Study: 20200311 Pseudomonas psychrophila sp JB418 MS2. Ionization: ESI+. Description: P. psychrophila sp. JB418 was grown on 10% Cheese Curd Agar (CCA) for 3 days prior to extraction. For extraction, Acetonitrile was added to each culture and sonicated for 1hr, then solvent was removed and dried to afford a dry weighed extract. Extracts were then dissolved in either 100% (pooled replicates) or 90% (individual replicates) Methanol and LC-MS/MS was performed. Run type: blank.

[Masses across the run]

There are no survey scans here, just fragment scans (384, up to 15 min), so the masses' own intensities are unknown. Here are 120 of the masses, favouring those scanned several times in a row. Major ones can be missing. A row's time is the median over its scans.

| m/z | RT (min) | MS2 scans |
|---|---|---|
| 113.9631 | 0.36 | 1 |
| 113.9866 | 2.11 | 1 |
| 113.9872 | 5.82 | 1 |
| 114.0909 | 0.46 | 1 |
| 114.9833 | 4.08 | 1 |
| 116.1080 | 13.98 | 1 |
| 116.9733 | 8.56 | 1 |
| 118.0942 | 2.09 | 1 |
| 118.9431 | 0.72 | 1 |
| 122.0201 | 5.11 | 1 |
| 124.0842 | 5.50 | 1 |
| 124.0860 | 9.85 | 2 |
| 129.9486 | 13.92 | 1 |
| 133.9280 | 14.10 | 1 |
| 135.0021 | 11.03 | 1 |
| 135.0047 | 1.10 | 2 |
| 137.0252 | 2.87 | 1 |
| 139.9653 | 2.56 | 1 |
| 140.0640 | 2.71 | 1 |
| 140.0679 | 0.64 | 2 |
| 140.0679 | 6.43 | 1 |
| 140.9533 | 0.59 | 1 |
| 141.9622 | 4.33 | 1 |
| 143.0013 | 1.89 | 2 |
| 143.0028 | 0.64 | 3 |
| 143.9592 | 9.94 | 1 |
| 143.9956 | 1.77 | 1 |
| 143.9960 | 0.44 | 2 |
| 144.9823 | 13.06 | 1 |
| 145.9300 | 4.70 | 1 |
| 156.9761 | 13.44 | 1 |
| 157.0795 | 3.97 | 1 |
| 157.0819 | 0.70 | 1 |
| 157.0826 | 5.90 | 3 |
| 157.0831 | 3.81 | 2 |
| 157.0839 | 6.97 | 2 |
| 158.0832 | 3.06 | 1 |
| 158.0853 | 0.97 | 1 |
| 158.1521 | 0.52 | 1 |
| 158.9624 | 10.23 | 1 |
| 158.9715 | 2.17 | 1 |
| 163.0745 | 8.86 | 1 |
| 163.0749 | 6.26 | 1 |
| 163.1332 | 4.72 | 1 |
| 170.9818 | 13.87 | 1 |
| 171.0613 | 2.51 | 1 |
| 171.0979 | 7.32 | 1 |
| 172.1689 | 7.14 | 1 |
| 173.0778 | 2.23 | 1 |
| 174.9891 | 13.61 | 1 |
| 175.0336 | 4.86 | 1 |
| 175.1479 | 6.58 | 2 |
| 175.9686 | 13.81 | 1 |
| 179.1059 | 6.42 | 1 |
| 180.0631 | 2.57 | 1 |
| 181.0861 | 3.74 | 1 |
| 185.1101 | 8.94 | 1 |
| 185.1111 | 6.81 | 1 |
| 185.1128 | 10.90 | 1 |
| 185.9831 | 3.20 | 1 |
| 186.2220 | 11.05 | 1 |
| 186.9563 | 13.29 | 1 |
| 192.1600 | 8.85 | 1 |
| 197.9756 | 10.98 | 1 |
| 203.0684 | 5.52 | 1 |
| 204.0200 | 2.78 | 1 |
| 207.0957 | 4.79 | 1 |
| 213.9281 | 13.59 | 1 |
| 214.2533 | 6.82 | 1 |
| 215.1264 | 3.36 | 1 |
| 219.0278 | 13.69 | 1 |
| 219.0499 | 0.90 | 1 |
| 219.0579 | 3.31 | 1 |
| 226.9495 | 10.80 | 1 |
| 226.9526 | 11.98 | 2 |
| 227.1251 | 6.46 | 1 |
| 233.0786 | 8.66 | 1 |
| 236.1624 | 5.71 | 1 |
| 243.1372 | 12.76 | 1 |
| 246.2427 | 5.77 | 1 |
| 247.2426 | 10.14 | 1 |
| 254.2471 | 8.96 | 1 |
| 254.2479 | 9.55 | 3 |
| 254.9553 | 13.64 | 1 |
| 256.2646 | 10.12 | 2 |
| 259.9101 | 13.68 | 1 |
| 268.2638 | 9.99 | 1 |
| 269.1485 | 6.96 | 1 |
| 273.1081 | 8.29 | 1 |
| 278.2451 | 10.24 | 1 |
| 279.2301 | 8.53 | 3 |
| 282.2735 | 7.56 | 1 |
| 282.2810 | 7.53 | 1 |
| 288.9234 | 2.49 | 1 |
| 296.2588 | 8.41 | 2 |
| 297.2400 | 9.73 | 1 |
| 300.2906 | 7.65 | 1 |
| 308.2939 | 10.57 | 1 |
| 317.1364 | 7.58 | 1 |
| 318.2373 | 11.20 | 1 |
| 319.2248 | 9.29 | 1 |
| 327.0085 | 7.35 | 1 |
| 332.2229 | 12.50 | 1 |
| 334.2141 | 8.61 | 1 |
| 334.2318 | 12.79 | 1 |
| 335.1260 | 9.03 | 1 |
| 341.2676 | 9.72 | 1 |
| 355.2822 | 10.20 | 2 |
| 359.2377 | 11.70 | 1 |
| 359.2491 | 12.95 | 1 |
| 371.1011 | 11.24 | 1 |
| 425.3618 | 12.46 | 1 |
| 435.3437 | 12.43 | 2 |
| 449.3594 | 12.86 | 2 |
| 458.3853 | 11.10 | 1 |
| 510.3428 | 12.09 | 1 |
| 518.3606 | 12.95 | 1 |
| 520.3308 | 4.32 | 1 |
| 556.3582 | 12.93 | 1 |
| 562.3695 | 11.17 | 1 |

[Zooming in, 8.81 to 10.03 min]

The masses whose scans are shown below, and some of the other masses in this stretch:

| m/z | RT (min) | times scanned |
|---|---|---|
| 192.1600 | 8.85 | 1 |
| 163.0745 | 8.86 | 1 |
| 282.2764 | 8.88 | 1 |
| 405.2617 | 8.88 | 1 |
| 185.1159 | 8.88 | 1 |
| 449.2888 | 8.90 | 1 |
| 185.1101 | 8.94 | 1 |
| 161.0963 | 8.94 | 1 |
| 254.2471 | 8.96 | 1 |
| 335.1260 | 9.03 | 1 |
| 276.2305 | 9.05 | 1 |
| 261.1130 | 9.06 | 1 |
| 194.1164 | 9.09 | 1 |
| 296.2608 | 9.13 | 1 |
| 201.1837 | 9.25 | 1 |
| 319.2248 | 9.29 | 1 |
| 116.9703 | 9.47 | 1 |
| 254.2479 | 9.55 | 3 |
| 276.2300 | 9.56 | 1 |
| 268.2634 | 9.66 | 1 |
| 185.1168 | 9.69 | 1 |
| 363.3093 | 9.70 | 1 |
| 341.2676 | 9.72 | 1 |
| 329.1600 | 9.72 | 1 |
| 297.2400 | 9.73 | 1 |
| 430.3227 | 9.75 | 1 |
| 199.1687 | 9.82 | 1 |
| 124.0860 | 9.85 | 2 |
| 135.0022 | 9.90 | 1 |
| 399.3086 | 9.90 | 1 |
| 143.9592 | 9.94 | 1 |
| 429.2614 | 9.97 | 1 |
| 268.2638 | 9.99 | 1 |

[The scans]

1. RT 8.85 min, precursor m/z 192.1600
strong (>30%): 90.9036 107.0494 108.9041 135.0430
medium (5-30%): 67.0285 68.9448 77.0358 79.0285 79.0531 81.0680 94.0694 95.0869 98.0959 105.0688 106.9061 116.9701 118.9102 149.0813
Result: Tentative composition C9H22NO3+. Some main peaks are unassigned, so the spectrum may be mixed.

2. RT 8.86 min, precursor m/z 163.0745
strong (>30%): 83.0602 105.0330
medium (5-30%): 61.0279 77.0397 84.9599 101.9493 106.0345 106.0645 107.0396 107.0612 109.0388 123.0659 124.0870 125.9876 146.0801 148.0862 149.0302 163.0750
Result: Tentative composition C10H11O2+. This spectrum alone may not be enough to confirm it.

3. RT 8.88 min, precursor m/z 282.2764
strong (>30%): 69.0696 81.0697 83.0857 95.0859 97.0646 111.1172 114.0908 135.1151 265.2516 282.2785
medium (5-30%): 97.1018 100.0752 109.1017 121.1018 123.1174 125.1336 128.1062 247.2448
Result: No formula scored well. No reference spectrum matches.

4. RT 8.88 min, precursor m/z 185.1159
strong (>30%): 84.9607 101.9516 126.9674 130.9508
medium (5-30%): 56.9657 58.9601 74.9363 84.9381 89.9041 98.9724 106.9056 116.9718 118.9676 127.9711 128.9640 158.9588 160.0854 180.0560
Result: No formula scored well. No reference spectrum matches.

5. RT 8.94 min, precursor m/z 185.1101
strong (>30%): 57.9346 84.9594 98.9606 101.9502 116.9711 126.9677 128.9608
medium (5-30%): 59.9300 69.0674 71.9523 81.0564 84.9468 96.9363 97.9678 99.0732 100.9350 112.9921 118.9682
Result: No formula scored well. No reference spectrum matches.

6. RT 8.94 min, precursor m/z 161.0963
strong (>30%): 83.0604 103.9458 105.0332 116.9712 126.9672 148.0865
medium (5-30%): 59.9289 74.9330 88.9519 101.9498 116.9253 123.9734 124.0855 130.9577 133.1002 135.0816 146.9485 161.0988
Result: Mass differences fit CO to 133.1002, C4H8 to 105.0332. No formula scored well. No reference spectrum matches.

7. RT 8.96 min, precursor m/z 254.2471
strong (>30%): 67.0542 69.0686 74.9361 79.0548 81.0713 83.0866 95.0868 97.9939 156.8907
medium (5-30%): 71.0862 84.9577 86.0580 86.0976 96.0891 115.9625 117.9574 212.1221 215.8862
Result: No formula scored well. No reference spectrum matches.

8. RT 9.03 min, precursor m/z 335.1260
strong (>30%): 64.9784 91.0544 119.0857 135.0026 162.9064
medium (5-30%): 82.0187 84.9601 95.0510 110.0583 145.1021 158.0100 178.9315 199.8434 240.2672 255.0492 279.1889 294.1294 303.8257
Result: Tentative composition C19H20NaO4+. Some main peaks are unassigned, so the spectrum may be mixed.

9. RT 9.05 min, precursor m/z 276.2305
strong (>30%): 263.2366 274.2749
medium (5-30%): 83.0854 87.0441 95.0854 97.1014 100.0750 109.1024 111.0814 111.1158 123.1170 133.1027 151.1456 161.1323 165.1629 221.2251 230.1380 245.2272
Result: No formula scored well. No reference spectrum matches.

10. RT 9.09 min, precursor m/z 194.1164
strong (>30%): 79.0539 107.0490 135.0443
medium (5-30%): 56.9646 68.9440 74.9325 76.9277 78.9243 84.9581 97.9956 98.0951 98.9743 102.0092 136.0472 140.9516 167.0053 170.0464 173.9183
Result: Tentative composition C11H16NO2+. This spectrum alone may not be enough to confirm it. Some main peaks are unassigned, so the spectrum may be mixed.

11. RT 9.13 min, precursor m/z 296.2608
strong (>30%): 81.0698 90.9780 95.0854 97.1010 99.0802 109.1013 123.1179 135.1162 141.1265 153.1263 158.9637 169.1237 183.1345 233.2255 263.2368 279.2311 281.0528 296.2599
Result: No formula scored well. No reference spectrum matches.

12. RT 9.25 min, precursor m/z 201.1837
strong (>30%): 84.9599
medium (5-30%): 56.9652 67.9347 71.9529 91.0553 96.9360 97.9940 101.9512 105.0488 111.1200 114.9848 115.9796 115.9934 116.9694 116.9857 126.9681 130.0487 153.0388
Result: No formula scored well. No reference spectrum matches.

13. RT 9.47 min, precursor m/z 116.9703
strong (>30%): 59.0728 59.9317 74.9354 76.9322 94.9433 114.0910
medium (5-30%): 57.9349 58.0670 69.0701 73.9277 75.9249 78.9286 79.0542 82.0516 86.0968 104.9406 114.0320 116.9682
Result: No formula scored well. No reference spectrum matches.

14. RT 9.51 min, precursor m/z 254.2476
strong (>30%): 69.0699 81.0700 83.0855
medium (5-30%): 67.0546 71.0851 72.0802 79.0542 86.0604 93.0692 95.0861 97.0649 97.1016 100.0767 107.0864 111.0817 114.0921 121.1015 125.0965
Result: Composition C16H32NO+; not identified further. (p = 1.00).
Fragment ions: m/z 125.0965 C8H13O+ loss of C8H19N; m/z 121.1015 C9H13+; m/z 114.0921 C6H12NO+ loss of C10H20; m/z 107.0864 C8H11+; m/z 100.0767 C5H10NO+ loss of C11H22; m/z 97.1016 C7H13+ loss of C9H19NO; m/z 97.0649 C6H9O+ loss of C10H23N; m/z 95.0861 C7H11+ loss of C9H21NO; m/z 93.0692 C7H9+; m/z 86.0604 C4H8NO+ loss of C12H24; m/z 83.0855 C6H11+ loss of C10H21NO; m/z 81.0700 C6H9+ loss of C10H23NO; m/z 79.0542 C6H7+; m/z 72.0802 C4H10N+ loss of C12H22O; m/z 71.0851 C5H11+ loss of C11H21NO; m/z 69.0699 C5H9+ loss of C11H23NO; m/z 67.0546 C5H7+ loss of C11H25NO

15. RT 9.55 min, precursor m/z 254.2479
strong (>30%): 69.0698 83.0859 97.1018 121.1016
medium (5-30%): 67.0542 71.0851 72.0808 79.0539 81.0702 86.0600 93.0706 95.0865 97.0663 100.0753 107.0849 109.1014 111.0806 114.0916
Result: Composition C16H32NO+; not identified further. (p = 1.00).
Fragment ions: m/z 121.1016 C9H13+; m/z 114.0916 C6H12NO+ loss of C10H20; m/z 111.0806 C7H11O+ loss of C9H21N; m/z 109.1014 C8H13+ loss of C8H19NO; m/z 107.0849 C8H11+; m/z 100.0753 C5H10NO+ loss of C11H22; m/z 97.1018 C7H13+ loss of C9H19NO; m/z 95.0865 C7H11+ loss of C9H21NO; m/z 93.0706 C7H9+; m/z 86.0600 C4H8NO+ loss of C12H24; m/z 83.0859 C6H11+ loss of C10H21NO; m/z 81.0702 C6H9+ loss of C10H23NO; m/z 79.0539 C6H7+; m/z 72.0808 C4H10N+ loss of C12H22O; m/z 71.0851 C5H11+ loss of C11H21NO; m/z 69.0698 C5H9+ loss of C11H23NO; m/z 67.0542 C5H7+ loss of C11H25NO

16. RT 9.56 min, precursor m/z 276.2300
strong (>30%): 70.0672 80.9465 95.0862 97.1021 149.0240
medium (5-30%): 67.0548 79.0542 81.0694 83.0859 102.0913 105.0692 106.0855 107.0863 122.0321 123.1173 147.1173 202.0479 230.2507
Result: Composition C16H31NNaO+; not identified further. This ion alone may not settle the call.

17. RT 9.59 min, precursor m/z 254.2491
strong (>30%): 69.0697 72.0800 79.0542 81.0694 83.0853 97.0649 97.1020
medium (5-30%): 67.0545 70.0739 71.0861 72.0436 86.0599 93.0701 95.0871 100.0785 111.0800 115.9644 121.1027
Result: Composition C16H32NO+; not identified further. (p = 1.00).
Fragment ions: m/z 111.0800 C7H11O+ loss of C9H21N; m/z 97.1020 C7H13+ loss of C9H19NO; m/z 97.0649 C6H9O+ loss of C10H23N; m/z 93.0701 C7H9+; m/z 86.0599 C4H8NO+ loss of C12H24; m/z 83.0853 C6H11+ loss of C10H21NO; m/z 81.0694 C6H9+ loss of C10H23NO; m/z 79.0542 C6H7+; m/z 72.0800 C4H10N+ loss of C12H22O; m/z 72.0436 C3H6NO+ loss of C13H26; m/z 71.0861 C5H11+ loss of C11H21NO; m/z 69.0697 C5H9+ loss of C11H23NO; m/z 67.0545 C5H7+ loss of C11H25NO

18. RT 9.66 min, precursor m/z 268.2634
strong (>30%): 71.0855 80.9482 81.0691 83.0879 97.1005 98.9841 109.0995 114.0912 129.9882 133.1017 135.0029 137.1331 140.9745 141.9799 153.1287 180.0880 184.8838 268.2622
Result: Tentative composition C17H34NO+. Some main peaks are unassigned, so the spectrum may be mixed.

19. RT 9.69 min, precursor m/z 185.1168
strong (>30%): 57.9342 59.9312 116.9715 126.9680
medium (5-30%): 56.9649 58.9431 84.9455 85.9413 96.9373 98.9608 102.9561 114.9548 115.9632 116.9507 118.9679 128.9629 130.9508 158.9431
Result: No formula scored well. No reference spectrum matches.

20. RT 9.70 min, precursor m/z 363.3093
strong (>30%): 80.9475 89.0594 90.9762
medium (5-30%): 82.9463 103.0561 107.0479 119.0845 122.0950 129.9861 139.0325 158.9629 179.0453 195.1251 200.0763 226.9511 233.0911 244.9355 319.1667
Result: Tentative composition C20H43O5+. This spectrum alone may not be enough to confirm it. Some main peaks are unassigned, so the spectrum may be mixed.

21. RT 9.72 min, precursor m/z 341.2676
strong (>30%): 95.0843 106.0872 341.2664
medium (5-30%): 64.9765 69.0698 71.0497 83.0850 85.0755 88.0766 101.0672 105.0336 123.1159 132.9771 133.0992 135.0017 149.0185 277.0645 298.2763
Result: No formula scored well. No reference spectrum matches.

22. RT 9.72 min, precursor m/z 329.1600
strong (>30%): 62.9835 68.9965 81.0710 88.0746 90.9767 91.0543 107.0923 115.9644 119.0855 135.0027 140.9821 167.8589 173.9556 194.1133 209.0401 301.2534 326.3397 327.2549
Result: Tentative composition C16H25O7+. Some main peaks are unassigned, so the spectrum may be mixed.

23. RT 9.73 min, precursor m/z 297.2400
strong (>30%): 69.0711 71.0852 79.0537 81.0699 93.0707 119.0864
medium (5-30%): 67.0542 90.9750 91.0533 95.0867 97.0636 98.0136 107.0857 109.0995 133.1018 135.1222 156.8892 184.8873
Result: No formula scored well. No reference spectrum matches.

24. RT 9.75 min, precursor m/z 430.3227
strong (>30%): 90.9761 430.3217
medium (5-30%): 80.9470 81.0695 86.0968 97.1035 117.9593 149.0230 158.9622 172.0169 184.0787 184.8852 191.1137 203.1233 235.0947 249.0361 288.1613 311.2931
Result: No formula scored well. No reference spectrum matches.

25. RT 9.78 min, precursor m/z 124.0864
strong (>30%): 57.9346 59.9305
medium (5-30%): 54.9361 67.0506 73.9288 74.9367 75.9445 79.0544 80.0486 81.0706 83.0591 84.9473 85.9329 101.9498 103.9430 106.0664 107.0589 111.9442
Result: Mass differences fit NH3 to 107.0589. No formula scored well. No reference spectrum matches.

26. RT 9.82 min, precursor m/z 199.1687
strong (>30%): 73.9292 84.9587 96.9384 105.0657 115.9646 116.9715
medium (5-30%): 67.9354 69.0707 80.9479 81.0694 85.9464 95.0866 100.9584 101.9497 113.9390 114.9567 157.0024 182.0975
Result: Tentative composition C12H23O2+. Some main peaks are unassigned, so the spectrum may be mixed.

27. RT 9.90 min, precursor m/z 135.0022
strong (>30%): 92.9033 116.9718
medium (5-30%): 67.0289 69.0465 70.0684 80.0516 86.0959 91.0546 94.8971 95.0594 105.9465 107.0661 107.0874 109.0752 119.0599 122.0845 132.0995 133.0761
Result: No formula scored well. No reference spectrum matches.

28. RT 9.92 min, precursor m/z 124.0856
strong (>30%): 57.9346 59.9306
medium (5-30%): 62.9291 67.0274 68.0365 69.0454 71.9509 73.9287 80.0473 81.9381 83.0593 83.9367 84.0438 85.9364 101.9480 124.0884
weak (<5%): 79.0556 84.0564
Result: No formula scored well. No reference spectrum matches.

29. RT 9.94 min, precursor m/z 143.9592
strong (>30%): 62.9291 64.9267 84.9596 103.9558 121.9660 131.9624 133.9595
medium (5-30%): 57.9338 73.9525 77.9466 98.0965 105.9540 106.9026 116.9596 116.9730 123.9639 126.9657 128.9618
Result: Reads as inorganic or metal-containing ion. (p = 0.80)

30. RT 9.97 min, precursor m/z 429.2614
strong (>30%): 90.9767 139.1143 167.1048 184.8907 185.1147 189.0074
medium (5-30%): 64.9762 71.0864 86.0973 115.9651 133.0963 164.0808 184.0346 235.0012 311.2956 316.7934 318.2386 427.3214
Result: No formula scored well. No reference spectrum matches.

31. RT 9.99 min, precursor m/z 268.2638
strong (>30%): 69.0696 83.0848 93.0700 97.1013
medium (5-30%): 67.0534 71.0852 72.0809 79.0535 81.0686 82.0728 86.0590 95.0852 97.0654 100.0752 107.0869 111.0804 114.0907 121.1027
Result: Composition C17H34NO+; not identified further. (p = 0.97).
Fragment ions: m/z 114.0907 C6H12NO+ loss of C11H22; m/z 111.0804 C7H11O+ loss of C10H23N; m/z 100.0752 C5H10NO+ loss of C12H24; m/z 97.1013 C7H13+ loss of C10H21NO; m/z 97.0654 C6H9O+ loss of C11H25N; m/z 95.0852 C7H11+ loss of C10H23NO; m/z 93.0700 C7H9+; m/z 86.0590 C4H8NO+ loss of C13H26; m/z 83.0848 C6H11+ loss of C11H23NO; m/z 79.0535 C6H7+; m/z 72.0809 C4H10N+ loss of C13H24O; m/z 71.0852 C5H11+ loss of C12H23NO; m/z 69.0696 C5H9+ loss of C12H25NO; m/z 67.0534 C5H7+

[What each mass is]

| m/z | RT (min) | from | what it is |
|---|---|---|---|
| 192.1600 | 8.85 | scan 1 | tentatively C9H22NO3+ (the spectrum may be mixed) |
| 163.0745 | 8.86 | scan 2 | tentatively C10H11O2+ |
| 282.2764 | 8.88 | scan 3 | no label |
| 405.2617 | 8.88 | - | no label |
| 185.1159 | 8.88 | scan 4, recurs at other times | no label (perhaps background, or a peak's tail) |
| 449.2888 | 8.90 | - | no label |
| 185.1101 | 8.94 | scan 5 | no label |
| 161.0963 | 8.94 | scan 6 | no label |
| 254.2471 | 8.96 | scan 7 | no label |
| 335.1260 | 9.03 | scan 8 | tentatively C19H20NaO4+ (the spectrum may be mixed) |
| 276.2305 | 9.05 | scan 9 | no label |
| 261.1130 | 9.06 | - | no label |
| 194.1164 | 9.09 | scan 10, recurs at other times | tentatively C11H16NO2+ (the spectrum may be mixed) (perhaps background, or a peak's tail) |
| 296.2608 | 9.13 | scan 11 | no label |
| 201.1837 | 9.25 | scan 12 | no label |
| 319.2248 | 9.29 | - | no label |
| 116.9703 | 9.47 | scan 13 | no label |
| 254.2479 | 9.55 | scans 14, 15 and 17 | C16H32NO+ |
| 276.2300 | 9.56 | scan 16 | probably C16H31NNaO+ |
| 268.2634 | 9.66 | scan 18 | tentatively C17H34NO+ (the spectrum may be mixed) |
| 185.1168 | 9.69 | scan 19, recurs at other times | no label (perhaps background, or a peak's tail) |
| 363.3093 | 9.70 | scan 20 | tentatively C20H43O5+ (the spectrum may be mixed) |
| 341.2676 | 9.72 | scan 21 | no label |
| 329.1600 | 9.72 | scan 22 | tentatively C16H25O7+ (the spectrum may be mixed) |
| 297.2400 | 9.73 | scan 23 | no label |
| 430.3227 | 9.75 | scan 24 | no label |
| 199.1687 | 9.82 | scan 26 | tentatively C12H23O2+ (the spectrum may be mixed) |
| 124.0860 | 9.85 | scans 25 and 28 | no label |
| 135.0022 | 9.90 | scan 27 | no label |
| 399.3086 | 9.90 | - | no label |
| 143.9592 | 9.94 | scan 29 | probably an inorganic or metal-containing ion |
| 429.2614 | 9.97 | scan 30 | no label |
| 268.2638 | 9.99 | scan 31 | C17H34NO+ |